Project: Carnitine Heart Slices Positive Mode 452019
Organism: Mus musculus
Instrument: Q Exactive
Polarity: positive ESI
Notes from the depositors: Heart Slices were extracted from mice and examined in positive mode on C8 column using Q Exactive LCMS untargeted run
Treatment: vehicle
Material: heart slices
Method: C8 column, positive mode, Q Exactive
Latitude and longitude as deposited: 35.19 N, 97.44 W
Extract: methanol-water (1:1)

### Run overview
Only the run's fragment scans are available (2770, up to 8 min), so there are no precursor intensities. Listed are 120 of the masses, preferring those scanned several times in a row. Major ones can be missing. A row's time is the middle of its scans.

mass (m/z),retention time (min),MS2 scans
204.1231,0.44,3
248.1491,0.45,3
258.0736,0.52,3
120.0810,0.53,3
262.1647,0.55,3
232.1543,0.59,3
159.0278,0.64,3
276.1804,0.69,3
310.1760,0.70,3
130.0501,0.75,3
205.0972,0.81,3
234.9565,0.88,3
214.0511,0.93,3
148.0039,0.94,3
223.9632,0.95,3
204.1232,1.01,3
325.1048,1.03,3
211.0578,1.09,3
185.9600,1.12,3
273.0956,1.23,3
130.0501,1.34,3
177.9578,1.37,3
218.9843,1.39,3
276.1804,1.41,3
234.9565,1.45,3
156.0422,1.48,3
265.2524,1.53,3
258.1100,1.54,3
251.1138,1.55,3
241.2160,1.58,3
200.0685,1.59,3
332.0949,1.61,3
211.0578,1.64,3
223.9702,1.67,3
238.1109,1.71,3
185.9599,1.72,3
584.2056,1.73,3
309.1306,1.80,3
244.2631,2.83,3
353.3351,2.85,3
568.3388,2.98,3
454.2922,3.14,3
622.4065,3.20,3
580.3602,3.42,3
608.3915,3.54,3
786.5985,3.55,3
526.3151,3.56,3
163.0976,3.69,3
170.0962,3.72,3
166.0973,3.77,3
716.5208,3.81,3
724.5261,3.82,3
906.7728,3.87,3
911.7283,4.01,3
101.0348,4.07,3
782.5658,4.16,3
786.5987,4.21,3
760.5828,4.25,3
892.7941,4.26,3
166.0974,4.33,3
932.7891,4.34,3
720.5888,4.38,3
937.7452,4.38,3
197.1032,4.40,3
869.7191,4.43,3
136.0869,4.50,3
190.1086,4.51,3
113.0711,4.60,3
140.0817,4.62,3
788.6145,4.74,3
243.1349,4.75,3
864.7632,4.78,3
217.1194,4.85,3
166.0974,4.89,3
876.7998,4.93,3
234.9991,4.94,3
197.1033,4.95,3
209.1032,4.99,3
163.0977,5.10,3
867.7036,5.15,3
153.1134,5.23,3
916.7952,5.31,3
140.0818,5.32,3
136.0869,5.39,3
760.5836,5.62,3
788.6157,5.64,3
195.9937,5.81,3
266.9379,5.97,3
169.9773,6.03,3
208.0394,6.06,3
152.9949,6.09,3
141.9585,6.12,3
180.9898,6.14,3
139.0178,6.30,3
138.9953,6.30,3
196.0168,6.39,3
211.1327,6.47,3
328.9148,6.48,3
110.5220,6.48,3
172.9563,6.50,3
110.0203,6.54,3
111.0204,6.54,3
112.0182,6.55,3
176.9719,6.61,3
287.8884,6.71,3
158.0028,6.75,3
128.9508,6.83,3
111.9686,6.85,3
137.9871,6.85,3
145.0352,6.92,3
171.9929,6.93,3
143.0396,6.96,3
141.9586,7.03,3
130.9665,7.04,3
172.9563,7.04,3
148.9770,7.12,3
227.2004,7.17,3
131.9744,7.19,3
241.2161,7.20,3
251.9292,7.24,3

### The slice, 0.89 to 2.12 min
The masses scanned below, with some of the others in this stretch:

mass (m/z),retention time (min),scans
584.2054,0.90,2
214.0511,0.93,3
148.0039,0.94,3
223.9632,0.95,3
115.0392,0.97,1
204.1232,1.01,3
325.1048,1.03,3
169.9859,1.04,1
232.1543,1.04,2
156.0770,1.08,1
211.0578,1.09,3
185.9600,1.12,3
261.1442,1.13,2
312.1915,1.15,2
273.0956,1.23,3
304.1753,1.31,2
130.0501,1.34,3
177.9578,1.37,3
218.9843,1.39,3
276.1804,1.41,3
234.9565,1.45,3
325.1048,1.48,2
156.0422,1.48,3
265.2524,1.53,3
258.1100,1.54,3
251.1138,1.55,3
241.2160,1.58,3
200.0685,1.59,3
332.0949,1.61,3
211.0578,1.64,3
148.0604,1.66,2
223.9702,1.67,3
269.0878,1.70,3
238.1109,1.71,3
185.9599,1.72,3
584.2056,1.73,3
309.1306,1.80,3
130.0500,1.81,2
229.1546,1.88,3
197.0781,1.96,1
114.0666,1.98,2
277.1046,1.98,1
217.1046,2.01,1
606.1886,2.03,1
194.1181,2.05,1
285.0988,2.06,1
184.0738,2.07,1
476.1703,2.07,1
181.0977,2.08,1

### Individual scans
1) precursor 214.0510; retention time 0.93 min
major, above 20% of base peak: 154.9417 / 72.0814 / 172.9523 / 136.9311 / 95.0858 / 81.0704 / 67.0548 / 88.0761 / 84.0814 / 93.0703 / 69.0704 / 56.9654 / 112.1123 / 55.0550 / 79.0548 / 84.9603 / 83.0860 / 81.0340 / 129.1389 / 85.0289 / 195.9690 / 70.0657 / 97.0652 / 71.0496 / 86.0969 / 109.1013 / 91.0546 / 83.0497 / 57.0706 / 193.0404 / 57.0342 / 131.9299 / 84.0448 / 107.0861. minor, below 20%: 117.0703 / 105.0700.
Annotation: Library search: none. No formula scored well. Small ions: 81.0340 C5H5O+, 57.0342 C3H5O+.

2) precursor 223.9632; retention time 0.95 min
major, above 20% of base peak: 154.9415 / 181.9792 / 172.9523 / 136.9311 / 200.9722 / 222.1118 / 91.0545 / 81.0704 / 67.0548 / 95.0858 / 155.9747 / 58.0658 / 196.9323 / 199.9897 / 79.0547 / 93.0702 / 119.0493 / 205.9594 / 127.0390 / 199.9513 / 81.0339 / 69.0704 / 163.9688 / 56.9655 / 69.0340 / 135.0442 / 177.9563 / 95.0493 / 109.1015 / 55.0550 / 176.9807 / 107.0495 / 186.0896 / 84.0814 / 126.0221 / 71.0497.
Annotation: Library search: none. No formula scored well.

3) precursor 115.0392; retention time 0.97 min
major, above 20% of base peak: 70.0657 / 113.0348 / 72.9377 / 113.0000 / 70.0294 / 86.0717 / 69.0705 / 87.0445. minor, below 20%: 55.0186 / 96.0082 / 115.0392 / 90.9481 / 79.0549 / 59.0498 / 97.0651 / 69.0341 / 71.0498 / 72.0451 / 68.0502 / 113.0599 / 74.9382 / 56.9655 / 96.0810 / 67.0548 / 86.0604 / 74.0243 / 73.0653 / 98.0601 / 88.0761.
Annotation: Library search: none. No formula scored well. Precursor loses CO to 87.0445, C2H4O2 to 55.0186. Small ions: 87.0445 C4H7O2+, 71.0498 C4H7O+, 70.0294 C3H4NO+, 69.0341 C4H5O+, 59.0498 C3H7O+, 55.0186 C3H3O+.

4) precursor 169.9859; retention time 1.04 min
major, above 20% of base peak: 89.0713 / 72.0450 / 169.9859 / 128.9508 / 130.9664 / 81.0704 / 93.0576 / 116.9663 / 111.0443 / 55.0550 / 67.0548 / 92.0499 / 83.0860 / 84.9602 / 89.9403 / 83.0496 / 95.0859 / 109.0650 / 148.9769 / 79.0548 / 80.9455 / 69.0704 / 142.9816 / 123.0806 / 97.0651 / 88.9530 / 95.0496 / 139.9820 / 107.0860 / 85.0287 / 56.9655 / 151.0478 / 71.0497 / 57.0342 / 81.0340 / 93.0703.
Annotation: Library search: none. No formula scored well.

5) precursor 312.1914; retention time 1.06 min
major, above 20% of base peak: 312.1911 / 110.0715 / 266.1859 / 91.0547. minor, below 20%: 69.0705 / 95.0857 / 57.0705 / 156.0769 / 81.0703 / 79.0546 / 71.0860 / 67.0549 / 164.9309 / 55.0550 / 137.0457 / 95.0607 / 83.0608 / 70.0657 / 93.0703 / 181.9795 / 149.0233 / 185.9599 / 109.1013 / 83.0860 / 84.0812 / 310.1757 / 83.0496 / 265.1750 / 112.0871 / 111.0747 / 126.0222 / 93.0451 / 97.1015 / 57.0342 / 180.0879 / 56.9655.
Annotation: Likely formula C15H25N3O4 ([M+H]+, ion C15H26N3O4+). Confidence 0.81.
Annotated peaks: 55.0550 C4H7+; 57.0342 C3H5O+; 57.0705 C4H9+; 67.0549 C5H7+; 69.0705 C5H9+; 70.0657 C4H8N+; 71.0860 C5H11+; 79.0546 C6H7+; 81.0703 C6H9+; 83.0496 C5H7O+; 83.0608 C4H7N2+; 83.0860 C6H11+; 84.0812 C5H10N+; 91.0547 C7H7+; 93.0451 C5H5N2+; 93.0703 C7H9+; 95.0607 C5H7N2+; 95.0857 C7H11+; 97.1015 C7H13+; 109.1013 C8H13+; 110.0715 C5H8N3+; 112.0871 C5H10N3+; 149.0233 C8H5O3+; 156.0769 C6H10N3O2+ loss of C9H16O2; 266.1859 C14H24N3O2+ loss of CH2O2; 312.1911 C15H26N3O4+ (precursor)
Structure candidates for C15H25N3O4 [M+H]+, most likely first: 7% O=C(CCCCCCCCO)NC(Cc1cnc[nH]1)C(=O)O (in silico); 6% CCCCCCCC(O)C(=O)NC(Cc1cnc[nH]1)C(=O)O (in silico); 87% none of these

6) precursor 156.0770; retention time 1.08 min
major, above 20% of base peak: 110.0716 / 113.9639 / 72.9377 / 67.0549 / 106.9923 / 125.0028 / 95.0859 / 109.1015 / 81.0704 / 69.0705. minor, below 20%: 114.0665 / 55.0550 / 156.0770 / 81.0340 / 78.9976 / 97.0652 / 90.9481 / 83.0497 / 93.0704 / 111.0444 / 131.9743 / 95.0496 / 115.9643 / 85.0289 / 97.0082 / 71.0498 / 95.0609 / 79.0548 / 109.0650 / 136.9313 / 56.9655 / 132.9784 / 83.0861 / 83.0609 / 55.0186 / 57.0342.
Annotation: [M+H]+ of C6H9N3O2: histidine, NC(Cc1c[nH]cn1)C(=O)O.

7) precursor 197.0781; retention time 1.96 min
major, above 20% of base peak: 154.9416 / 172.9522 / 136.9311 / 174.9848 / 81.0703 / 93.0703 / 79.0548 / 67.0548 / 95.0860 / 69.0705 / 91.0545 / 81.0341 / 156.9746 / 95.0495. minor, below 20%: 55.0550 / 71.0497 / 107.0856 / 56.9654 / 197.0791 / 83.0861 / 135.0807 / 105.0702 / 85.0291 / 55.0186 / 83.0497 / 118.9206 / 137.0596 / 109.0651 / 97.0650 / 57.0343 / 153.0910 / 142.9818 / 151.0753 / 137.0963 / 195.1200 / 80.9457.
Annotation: Likely formula C8H14O4 ([M+Na]+, ion C8H14NaO4+).

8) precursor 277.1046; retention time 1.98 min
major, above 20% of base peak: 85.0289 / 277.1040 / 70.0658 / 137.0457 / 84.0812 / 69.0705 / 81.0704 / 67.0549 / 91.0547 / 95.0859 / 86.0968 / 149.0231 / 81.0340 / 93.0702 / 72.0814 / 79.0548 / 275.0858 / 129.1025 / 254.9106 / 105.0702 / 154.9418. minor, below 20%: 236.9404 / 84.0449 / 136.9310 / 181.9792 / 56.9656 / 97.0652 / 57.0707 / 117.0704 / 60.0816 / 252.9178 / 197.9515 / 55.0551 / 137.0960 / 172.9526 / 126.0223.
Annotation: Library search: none. No formula scored well. Small ions: 129.1025 C6H13N2O+, 117.0704 C9H9+, 105.0702 C8H9+, 97.0652 C6H9O+, 95.0859 C7H11+, 93.0702 C7H9+, 91.0547 C7H7+, 86.0968 C5H12N+, 85.0289 C4H5O2+, 84.0812 C5H10N+, 84.0449 C4H6NO+, 81.0704 C6H9+, 81.0340 C5H5O+, 79.0548 C6H7+, 72.0814 C4H10N+, 70.0658 C4H8N+, 69.0705 C5H9+, 67.0549 C5H7+, 60.0816 C3H10N+, 57.0707 C4H9+, 55.0551 C4H7+.

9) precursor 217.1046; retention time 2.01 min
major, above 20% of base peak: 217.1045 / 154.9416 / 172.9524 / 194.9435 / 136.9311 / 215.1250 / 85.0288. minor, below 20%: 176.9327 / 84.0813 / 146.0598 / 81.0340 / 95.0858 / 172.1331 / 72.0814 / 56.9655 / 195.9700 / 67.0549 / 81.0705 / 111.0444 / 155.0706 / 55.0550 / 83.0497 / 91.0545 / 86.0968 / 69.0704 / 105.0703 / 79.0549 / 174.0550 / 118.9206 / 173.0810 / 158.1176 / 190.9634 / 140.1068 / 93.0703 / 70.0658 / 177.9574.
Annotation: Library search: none. No formula scored well. Small ions: 105.0703 C8H9+, 93.0703 C7H9+, 91.0545 C7H7+, 86.0968 C5H12N+, 84.0813 C5H10N+, 81.0705 C6H9+, 79.0549 C6H7+, 72.0814 C4H10N+, 67.0549 C5H7+, 55.0550 C4H7+.

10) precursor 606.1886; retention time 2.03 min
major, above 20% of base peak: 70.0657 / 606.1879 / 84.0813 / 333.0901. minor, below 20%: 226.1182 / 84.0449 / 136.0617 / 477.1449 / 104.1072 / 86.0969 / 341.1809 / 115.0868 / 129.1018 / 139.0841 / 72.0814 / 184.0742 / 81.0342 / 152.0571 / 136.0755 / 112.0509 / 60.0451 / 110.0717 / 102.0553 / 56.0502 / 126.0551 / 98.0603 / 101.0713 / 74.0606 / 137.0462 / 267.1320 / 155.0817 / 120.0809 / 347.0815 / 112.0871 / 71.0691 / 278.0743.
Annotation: Tentative composition C21H37N5NaO10S2+. This ion alone may not settle the call. Confidence 0.69.
Annotated peaks: 56.0502 C3H6N+; 60.0451 C2H6NO+; 70.0657 C4H8N+; 72.0814 C4H10N+; 81.0342 C5H5O+; 84.0449 C4H6NO+; 84.0813 C5H10N+; 86.0969 C5H12N+; 102.0553 C4H8NO2+; 104.1072 C5H14NO+; 110.0717 C5H8N3+; 112.0509 C4H6N3O+; 115.0868 C5H11N2O+; 129.1018 C6H13N2O+; 136.0755 C8H10NO+; 139.0841 C5H12N2NaO+; 477.1449 C16H30N4NaO7S2+ loss of C5H7NO3; 606.1879 C21H37N5NaO10S2+ (precursor)

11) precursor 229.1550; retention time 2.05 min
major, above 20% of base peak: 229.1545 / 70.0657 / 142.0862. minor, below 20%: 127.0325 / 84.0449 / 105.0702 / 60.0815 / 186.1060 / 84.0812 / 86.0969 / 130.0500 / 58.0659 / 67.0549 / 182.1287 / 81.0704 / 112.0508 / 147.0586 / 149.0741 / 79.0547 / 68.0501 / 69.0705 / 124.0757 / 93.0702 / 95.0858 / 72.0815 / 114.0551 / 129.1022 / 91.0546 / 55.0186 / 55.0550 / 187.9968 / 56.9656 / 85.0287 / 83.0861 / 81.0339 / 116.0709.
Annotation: Tentative composition C11H21N2O3+. This scan alone may not settle the call. Confidence 0.65.
Annotated peaks: 55.0186 C3H3O+ loss of C8H18N2O2; 55.0550 C4H7+ loss of C7H14N2O3; 58.0659 C3H8N+ loss of C8H13NO3; 60.0815 C3H10N+ loss of C8H11NO3; 67.0549 C5H7+ loss of C6H14N2O3; 68.0501 C4H6N+ loss of C7H15NO3; 69.0705 C5H9+ loss of C6H12N2O3; 70.0657 C4H8N+ loss of C7H13NO3; 72.0815 C4H10N+ loss of C7H11NO3; 79.0547 C6H7+ loss of C5H14N2O3; 81.0339 C5H5O+ loss of C6H16N2O2; 81.0704 C6H9+ loss of C5H12N2O3; 83.0861 C6H11+ loss of C5H10N2O3; 84.0449 C4H6NO+ loss of C7H15NO2; 84.0812 C5H10N+ loss of C6H11NO3; 85.0287 C4H5O2+ loss of C7H16N2O; 86.0969 C5H12N+ loss of C6H9NO3; 91.0546 C7H7+; 93.0702 C7H9+ loss of C4H12N2O3; 95.0858 C7H11+ loss of C4H10N2O3; 105.0702 C8H9+; 114.0551 C5H8NO2+ loss of C6H13NO; 116.0709 C5H10NO2+ loss of C6H11NO; 124.0757 C7H10NO+ loss of C4H11NO2; 129.1022 C6H13N2O+ loss of C5H8O2; 130.0500 C5H8NO3+ loss of C6H13N; 142.0862 C7H12NO2+ loss of C4H9NO; 229.1545 C11H21N2O3+ (precursor)

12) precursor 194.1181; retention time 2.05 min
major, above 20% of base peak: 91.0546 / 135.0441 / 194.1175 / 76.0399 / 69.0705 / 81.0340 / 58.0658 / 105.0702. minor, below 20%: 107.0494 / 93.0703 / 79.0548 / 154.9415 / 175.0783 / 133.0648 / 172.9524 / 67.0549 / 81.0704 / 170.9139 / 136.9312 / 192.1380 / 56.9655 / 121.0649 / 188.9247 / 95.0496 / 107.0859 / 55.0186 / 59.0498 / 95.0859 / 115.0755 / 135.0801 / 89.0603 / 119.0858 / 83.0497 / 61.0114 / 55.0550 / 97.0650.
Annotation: Tentative composition C11H16NO2+. Confidence 0.84.
Annotated peaks: 55.0186 C3H3O+ loss of C8H13NO; 55.0550 C4H7+ loss of C7H9NO2; 58.0658 C3H8N+ loss of C8H8O2; 59.0498 C3H7O+ loss of C8H9NO; 67.0549 C5H7+ loss of C6H9NO2; 69.0705 C5H9+ loss of C6H7NO2; 76.0399 C2H6NO2+ loss of C9H10; 79.0548 C6H7+ loss of C5H9NO2; 81.0340 C5H5O+ loss of C6H11NO; 81.0704 C6H9+ loss of C5H7NO2; 83.0497 C5H7O+ loss of C6H9NO; 91.0546 C7H7+ loss of C4H9NO2; 93.0703 C7H9+ loss of C4H7NO2; 95.0496 C6H7O+ loss of C5H9NO; 95.0859 C7H11+ loss of C4H5NO2; 97.0650 C6H9O+ loss of C5H7NO; 105.0702 C8H9+ loss of C3H7NO2; 107.0494 C7H7O+ loss of C4H9NO; 107.0859 C8H11+ loss of C3H5NO2; 115.0755 C6H11O2+ loss of C5H5N; 119.0858 C9H11+ loss of C2H5NO2; 121.0649 C8H9O+ loss of C3H7NO; 133.0648 C9H9O+ loss of C2H7NO; 135.0441 C8H7O2+ loss of C3H9N; 135.0801 C9H11O+ loss of C2H5NO; 194.1175 C11H16NO2+ (precursor)

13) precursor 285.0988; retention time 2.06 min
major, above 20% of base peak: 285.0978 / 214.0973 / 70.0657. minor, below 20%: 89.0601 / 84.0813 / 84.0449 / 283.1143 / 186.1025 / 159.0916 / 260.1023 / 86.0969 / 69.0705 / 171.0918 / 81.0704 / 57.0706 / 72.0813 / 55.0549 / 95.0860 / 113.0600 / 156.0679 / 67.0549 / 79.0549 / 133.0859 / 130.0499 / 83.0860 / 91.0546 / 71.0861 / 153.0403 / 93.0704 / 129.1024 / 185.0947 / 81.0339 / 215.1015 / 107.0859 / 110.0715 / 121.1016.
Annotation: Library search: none. Tentative formulas, best first: C14H13N4O3+ 0.10. Small ions: 171.0918 C11H11N2+, 159.0916 C10H11N2+, 130.0499 C5H8NO3+, 129.1024 C6H13N2O+, 121.1016 C9H13+, 113.0600 C6H9O2+, 110.0715 C5H8N3+, 107.0859 C8H11+, 95.0860 C7H11+, 93.0704 C7H9+, 91.0546 C7H7+, 89.0601 C4H9O2+, 86.0969 C5H12N+, 84.0813 C5H10N+, 84.0449 C4H6NO+, 83.0860 C6H11+, 81.0704 C6H9+, 81.0339 C5H5O+, 79.0549 C6H7+, 72.0813 C4H10N+, 71.0861 C5H11+, 70.0657 C4H8N+, 69.0705 C5H9+, 67.0549 C5H7+, 57.0706 C4H9+, 55.0549 C4H7+.

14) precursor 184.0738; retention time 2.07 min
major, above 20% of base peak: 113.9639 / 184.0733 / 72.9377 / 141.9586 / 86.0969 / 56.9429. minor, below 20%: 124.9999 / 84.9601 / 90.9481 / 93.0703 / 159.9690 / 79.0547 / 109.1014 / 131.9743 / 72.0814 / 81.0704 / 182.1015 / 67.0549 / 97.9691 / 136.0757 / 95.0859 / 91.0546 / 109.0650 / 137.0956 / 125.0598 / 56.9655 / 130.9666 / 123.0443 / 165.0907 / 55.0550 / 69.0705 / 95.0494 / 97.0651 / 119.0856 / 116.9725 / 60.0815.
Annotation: Tentative composition C5H15NO4P+. May be an in-source fragment. Much of the strong signal is not assigned to this ion.

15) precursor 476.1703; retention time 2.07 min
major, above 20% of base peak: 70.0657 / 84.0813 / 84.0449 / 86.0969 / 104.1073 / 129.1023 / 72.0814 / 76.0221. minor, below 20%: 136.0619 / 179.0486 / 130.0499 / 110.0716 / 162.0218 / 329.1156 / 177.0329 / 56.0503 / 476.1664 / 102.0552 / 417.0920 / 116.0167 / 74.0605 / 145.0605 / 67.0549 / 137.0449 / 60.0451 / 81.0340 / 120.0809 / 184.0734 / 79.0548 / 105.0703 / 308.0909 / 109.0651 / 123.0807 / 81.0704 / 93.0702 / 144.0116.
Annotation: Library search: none. No formula scored well. Small ions: 145.0605 C5H9N2O3+, 130.0499 C5H8NO3+, 123.0807 C8H11O+, 120.0809 C8H10N+, 110.0716 C5H8N3+, 109.0651 C7H9O+, 105.0703 C8H9+, 104.1073 C5H14NO+, 102.0552 C4H8NO2+, 93.0702 C7H9+, 86.0969 C5H12N+, 84.0813 C5H10N+, 84.0449 C4H6NO+, 81.0704 C6H9+, 81.0340 C5H5O+, 79.0548 C6H7+, 74.0605 C3H8NO+, 72.0814 C4H10N+, 70.0657 C4H8N+, 67.0549 C5H7+, 60.0451 C2H6NO+, 56.0503 C3H6N+.

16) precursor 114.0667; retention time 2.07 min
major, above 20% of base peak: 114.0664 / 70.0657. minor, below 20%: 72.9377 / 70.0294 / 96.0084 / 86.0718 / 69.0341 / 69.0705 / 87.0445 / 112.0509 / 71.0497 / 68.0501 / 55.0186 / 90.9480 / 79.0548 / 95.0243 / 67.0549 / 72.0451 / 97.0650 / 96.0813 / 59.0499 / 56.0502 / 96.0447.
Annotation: Tentative composition C4H8N3O+.

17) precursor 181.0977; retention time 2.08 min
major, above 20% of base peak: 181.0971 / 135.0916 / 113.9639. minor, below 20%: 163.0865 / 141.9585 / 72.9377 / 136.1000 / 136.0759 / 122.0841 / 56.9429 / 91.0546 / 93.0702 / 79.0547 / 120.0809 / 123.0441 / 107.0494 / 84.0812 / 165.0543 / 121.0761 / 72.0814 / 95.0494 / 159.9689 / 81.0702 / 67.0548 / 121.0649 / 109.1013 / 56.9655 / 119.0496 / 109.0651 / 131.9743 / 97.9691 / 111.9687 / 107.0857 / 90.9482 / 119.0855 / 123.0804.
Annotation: Tentative composition C9H13N2O2+. The call may need more than this one scan. Confidence 0.68.
Annotated peaks: 67.0548 C5H7+ loss of C4H6N2O2; 72.0814 C4H10N+ loss of C5H3NO2; 79.0547 C6H7+ loss of C3H6N2O2; 81.0702 C6H9+ loss of C3H4N2O2; 84.0812 C5H10N+ loss of C4H3NO2; 91.0546 C7H7+ loss of C2H6N2O2; 93.0702 C7H9+ loss of C2H4N2O2; 95.0494 C6H7O+ loss of C3H6N2O; 107.0494 C7H7O+ loss of C2H6N2O; 107.0857 C8H11+ loss of CH2N2O2; 109.0651 C7H9O+ loss of C2H4N2O; 109.1013 C8H13+ loss of CN2O2; 119.0496 C8H7O+ loss of CH6N2O; 120.0809 C8H10N+ loss of CH3NO2; 121.0649 C8H9O+ loss of CH4N2O; 121.0761 C7H9N2+ loss of C2H4O2; 122.0841 C7H10N2+•; 123.0441 C7H7O2+ loss of C2H6N2; 123.0804 C8H11O+ loss of CH2N2O; 135.0916 C8H11N2+ loss of CH2O2; 136.0759 C8H10NO+ loss of CH3NO; 136.1000 C8H12N2+•; 163.0865 C9H11N2O+ loss of H2O; 181.0971 C9H13N2O2+ (precursor)

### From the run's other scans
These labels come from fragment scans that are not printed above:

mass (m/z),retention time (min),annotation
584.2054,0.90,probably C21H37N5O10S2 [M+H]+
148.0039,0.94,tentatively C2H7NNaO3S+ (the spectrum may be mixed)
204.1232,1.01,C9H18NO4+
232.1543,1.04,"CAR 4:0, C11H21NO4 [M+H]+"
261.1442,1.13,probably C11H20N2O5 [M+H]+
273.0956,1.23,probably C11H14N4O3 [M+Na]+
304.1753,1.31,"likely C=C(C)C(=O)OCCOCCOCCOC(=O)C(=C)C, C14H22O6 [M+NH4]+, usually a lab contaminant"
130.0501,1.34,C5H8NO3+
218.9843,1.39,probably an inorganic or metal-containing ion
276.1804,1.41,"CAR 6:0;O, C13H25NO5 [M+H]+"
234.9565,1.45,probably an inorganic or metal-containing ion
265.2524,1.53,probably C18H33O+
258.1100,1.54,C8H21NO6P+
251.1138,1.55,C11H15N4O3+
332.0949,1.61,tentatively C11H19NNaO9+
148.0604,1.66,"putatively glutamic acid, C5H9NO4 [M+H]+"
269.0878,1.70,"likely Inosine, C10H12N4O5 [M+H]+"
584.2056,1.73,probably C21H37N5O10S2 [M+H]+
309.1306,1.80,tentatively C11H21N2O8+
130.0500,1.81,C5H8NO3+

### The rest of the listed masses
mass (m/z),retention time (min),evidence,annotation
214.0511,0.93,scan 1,unassigned
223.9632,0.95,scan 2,unassigned
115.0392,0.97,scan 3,unassigned
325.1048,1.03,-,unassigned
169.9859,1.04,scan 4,unassigned
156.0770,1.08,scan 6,"likely histidine, C6H9N3O2 [M+H]+"
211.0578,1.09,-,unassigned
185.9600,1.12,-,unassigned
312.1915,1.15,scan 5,probably C15H25N3O4 [M+H]+
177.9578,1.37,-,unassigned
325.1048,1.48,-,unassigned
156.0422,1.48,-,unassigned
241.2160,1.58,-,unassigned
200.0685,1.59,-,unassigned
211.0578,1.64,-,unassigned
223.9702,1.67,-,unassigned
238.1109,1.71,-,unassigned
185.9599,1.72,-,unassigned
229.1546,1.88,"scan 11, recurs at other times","tentatively C11H21N2O3+ (perhaps background, or a peak's tail)"
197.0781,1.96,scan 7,probably C8H14O4 [M+Na]+
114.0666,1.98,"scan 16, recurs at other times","tentatively C4H8N3O+ (perhaps background, or a peak's tail)"
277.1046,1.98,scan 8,unassigned
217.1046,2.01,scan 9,unassigned
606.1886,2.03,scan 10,tentatively C21H37N5NaO10S2+
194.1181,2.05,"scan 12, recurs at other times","tentatively C11H16NO2+ (perhaps background, or a peak's tail)"
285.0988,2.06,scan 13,unassigned
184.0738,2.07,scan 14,tentatively C5H15NO4P+ (the spectrum may be mixed)
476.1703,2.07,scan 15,unassigned
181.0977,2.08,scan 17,tentatively C9H13N2O2+